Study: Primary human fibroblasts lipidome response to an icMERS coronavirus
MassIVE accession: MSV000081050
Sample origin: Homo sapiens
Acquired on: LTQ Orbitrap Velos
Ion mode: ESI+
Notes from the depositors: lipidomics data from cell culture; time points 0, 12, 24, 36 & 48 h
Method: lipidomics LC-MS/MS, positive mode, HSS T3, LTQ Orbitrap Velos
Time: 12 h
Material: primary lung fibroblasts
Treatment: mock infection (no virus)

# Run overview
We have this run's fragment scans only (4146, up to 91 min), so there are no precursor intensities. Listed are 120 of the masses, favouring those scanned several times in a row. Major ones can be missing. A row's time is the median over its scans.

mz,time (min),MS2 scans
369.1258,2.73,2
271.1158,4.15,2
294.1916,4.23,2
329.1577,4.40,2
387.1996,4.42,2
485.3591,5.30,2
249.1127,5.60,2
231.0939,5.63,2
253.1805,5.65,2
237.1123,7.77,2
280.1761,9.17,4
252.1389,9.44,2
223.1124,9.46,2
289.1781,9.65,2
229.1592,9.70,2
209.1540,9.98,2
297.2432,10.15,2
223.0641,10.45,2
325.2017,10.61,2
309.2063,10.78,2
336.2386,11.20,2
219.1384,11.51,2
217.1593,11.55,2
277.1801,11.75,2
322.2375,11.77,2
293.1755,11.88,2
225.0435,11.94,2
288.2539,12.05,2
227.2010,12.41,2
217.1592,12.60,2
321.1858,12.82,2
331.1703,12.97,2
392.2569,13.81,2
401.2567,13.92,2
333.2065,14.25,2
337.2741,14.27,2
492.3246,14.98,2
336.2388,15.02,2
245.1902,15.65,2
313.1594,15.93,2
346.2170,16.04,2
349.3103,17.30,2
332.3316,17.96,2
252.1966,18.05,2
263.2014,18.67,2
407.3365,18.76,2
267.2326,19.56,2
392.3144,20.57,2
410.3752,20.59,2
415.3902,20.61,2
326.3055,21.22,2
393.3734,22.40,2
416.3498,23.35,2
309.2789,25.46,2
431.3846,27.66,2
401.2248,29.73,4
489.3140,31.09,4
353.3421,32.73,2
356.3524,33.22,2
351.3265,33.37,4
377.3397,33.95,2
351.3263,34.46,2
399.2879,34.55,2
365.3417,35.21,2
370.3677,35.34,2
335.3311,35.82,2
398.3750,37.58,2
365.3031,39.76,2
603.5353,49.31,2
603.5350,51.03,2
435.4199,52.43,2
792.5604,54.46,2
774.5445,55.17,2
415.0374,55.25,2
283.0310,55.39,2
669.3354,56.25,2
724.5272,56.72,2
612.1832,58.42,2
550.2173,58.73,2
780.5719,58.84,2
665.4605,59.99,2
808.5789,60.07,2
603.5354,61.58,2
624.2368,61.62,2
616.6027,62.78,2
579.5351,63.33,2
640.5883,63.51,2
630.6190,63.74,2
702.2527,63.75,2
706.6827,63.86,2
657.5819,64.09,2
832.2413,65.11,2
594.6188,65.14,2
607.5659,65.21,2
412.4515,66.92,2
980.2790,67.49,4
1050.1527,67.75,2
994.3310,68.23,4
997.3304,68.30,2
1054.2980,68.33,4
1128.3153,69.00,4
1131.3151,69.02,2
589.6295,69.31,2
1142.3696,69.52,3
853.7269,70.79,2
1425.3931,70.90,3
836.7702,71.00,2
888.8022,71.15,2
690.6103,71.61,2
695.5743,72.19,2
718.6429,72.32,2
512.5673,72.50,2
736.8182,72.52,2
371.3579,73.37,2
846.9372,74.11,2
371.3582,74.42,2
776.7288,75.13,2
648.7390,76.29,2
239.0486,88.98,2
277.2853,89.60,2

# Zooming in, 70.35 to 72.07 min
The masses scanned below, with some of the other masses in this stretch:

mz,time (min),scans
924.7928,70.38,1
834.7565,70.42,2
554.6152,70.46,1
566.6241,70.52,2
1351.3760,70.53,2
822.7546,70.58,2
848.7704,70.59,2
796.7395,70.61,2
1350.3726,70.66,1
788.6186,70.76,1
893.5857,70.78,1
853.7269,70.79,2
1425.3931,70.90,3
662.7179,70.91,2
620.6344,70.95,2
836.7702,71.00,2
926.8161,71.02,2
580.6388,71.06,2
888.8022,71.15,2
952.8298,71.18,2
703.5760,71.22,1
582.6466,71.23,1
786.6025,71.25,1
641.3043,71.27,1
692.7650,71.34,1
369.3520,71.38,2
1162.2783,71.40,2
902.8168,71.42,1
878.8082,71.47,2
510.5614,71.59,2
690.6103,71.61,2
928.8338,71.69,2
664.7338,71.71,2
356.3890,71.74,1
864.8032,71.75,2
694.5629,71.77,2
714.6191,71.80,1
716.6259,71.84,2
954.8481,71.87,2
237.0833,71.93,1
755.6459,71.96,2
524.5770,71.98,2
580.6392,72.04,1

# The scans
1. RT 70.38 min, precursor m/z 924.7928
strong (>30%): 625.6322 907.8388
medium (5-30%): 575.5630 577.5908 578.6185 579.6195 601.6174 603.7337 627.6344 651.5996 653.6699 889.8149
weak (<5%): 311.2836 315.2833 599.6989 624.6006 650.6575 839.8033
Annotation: Ion formula probably C59H104NO6+. What was isolated is the M+2 isotope of that ion.

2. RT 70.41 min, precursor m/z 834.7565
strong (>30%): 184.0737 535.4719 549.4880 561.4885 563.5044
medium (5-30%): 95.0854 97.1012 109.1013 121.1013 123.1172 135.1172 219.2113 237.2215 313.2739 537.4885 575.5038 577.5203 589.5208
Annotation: Lipid: TG 49:2 (C52H96O6, [M+NH4]+).

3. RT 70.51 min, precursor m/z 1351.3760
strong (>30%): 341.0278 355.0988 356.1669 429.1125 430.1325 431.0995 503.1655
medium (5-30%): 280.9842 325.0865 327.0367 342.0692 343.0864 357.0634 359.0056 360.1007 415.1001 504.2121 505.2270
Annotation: Likely siloxane background ion. A better scan would help confirm this.

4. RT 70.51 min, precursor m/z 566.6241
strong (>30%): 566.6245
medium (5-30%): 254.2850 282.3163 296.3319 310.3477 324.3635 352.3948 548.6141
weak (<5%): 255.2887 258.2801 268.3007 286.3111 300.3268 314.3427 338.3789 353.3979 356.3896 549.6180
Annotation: Fragments: 548.6141 C38H78N+, 352.3948 C24H50N+, 310.3477 C21H44N+, 296.3319 C20H42N+, 282.3163 C19H40N+, 254.2850 C17H36N+. Likely formula C38H79NO ([M+H]+, ion C38H80NO+).

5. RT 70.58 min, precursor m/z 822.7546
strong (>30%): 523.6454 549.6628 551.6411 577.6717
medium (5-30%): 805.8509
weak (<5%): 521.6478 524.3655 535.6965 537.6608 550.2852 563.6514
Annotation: Composition C51H100NO6+; not identified further. A better scan would help confirm this.

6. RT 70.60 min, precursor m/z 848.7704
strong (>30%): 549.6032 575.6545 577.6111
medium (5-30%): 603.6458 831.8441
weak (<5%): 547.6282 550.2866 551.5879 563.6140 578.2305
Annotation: Composition C53H102NO6+; not identified further. A better scan would help confirm this.

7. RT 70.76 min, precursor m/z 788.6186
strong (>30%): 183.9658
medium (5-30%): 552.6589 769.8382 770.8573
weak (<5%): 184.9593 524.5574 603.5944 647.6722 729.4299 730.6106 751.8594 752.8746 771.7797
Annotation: Ion formula probably C44H87NO8P+. A better scan would help confirm this.

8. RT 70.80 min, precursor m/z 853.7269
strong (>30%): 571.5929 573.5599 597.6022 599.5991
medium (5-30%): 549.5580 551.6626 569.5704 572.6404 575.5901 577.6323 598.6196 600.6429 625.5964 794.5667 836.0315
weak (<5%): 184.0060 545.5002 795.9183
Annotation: Ion formula probably C53H98NaO6+. A better scan would help confirm this.

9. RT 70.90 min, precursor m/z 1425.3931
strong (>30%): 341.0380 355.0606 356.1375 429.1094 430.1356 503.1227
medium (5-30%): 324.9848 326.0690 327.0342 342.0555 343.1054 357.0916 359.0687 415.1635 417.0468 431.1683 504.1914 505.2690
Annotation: Likely siloxane background ion. A better scan would help confirm this.

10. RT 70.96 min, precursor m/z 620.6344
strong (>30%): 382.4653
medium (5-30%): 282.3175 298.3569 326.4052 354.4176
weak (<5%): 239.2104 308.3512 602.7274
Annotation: Composition C41H82NO2+; not identified further. A better scan would help confirm this.

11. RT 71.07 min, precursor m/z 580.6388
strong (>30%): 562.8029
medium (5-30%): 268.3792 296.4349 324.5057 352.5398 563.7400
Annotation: Likely inorganic or metal-containing ion. A better scan would help confirm this.

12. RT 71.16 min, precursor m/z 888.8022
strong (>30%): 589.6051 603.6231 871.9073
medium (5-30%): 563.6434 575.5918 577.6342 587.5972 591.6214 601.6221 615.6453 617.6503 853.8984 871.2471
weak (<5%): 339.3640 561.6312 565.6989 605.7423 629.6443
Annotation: Ion formula probably C56H106NO6+.

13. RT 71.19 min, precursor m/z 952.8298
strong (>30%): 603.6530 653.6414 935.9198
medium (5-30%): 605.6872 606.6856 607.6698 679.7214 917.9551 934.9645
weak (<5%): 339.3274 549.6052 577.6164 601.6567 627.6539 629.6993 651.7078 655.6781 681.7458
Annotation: Composition C61H110NO6+; not identified further. A better scan would help confirm this. Some main peaks are unassigned, so the spectrum may be mixed.

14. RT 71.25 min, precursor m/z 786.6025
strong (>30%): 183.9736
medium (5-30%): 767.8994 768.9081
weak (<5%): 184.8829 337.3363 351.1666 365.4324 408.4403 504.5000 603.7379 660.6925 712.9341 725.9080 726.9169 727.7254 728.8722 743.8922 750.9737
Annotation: Ion formula probably C44H85NO8P+. Some main peaks are unassigned, so the spectrum may be mixed.

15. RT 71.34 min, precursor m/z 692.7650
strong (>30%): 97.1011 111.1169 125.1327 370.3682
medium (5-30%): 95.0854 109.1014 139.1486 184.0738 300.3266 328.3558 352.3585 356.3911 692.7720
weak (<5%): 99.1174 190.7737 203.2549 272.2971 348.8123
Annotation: Tentative formulas, best first: C47H98NO+ 0.57. If C47H98NO+: peaks explained: 300.3266 C19H42NO+, 139.1486 C10H19+, 125.1327 C9H17+, 111.1169 C8H15+, 97.1011 C7H13+, 95.0854 C7H11+. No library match.

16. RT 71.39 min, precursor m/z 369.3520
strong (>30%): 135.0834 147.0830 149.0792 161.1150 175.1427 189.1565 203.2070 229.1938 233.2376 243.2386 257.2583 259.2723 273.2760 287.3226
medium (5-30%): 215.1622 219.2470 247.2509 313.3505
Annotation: Composition C27H45+; not identified further. A better scan would help confirm this. Some main peaks are unassigned, so the spectrum may be mixed.

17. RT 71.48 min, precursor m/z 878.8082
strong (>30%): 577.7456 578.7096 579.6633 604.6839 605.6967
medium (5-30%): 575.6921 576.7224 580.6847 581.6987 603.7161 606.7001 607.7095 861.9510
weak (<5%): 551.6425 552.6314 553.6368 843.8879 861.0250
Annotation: Ion formula probably C55H106NO6+. What was isolated is the M+2 isotope of that ion.

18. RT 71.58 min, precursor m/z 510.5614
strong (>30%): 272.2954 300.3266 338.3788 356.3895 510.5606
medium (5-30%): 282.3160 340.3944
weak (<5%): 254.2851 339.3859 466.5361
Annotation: Peaks explained: 356.3895 C23H50NO+, 300.3266 C19H42NO+, 272.2954 C17H38NO+. Likely formula C34H72NO ([M]+, ion C34H72NO+).
Candidates for C34H72NO [M]+, with the chance of each:
  CCCCCCCCCCCCCCCCC[N+](CCO)(CCCC)CCCCCCCCCCC (in silico): 14%
  something else: 86%

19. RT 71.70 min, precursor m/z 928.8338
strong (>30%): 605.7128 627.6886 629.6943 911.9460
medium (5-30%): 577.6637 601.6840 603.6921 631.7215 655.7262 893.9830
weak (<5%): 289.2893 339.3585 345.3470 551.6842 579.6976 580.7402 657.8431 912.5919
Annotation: Assigned product ions: 629.6943 C45H89+, 577.6637 C41H85+. Ion formula probably C59H110NO6+.

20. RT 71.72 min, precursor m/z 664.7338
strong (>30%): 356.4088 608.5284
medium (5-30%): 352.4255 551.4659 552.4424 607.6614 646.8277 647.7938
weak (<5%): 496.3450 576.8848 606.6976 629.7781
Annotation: Likely inorganic or metal-containing ion.

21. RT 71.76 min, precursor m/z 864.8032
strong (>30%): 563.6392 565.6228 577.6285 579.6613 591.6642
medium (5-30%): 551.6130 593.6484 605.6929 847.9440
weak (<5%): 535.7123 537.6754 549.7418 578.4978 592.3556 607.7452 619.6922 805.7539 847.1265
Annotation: Peaks explained: 577.6285 C40H81O+, 551.6130 C38H79O+. Ion formula probably C54H106NO6+.

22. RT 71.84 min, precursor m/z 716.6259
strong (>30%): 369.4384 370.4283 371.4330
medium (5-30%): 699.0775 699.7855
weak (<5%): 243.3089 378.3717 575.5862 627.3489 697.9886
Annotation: Composition C49H80NO2+; not identified further. What was isolated is the M+2 isotope of that ion.

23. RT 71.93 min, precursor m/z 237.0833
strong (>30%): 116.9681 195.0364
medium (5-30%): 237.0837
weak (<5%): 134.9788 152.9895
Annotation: Likely inorganic or metal-containing ion.

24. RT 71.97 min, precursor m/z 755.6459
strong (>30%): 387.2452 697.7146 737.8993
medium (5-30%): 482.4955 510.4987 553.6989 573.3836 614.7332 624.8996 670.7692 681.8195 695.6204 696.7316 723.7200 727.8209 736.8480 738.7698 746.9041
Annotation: Ion formula probably C44H88N2O5P+. A better scan would help confirm this.

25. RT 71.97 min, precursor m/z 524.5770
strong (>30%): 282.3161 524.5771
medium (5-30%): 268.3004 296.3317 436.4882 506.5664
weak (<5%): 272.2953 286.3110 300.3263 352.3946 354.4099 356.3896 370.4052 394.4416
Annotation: Likely formula C35H74NO ([M]+, ion C35H74NO+). Class: Organonitrogen compounds.

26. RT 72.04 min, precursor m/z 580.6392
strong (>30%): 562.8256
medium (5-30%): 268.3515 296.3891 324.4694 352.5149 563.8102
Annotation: Likely inorganic or metal-containing ion. A better scan would help confirm this.

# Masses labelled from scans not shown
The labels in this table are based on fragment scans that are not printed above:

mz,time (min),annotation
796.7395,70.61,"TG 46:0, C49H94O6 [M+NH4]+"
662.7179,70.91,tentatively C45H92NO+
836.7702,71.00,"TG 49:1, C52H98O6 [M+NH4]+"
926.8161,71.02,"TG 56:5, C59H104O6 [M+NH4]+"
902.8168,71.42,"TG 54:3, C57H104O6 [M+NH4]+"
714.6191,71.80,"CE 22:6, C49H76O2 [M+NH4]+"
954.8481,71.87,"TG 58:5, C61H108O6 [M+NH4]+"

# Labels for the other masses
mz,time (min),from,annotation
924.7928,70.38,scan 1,perhaps an isotope peak of C59H104NO6+
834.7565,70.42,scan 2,"TG 49:2, C52H96O6 [M+NH4]+"
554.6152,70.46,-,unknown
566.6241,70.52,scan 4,probably C38H79NO [M+H]+
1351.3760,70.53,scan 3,probably a siloxane background ion
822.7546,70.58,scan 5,probably C51H100NO6+
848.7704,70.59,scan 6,probably C53H102NO6+
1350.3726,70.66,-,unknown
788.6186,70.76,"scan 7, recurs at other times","tentatively C44H87NO8P+ (perhaps background, or a peak's tail)"
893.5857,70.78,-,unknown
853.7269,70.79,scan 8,tentatively C53H98NaO6+
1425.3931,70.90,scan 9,probably a siloxane background ion
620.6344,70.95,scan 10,probably C41H82NO2+
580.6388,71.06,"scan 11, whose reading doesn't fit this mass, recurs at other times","unknown (perhaps background, or a peak's tail)"
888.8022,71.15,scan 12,tentatively C56H106NO6+
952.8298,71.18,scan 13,probably C61H110NO6+ (the spectrum may be mixed)
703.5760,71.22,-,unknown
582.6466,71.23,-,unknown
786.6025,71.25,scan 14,tentatively C44H85NO8P+ (the spectrum may be mixed)
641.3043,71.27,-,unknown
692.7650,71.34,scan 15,unknown
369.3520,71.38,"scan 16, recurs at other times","probably C27H45+ (the spectrum may be mixed) (perhaps background, or a peak's tail)"
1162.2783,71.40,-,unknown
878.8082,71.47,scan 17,perhaps an isotope peak of C55H106NO6+
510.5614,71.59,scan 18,probably C34H72NO [M]+
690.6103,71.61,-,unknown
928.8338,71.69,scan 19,tentatively C59H110NO6+
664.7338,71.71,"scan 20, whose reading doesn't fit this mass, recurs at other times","unknown (perhaps background, or a peak's tail)"
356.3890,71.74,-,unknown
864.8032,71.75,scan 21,tentatively C54H106NO6+
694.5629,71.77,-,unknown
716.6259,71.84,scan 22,perhaps an isotope peak of C49H80NO2+
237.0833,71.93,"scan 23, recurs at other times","probably an inorganic or metal-containing ion (perhaps background, or a peak's tail)"
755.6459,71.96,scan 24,tentatively C44H88N2O5P+
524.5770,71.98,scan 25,probably C35H74NO [M]+
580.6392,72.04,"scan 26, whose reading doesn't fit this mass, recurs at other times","unknown (perhaps background, or a peak's tail)"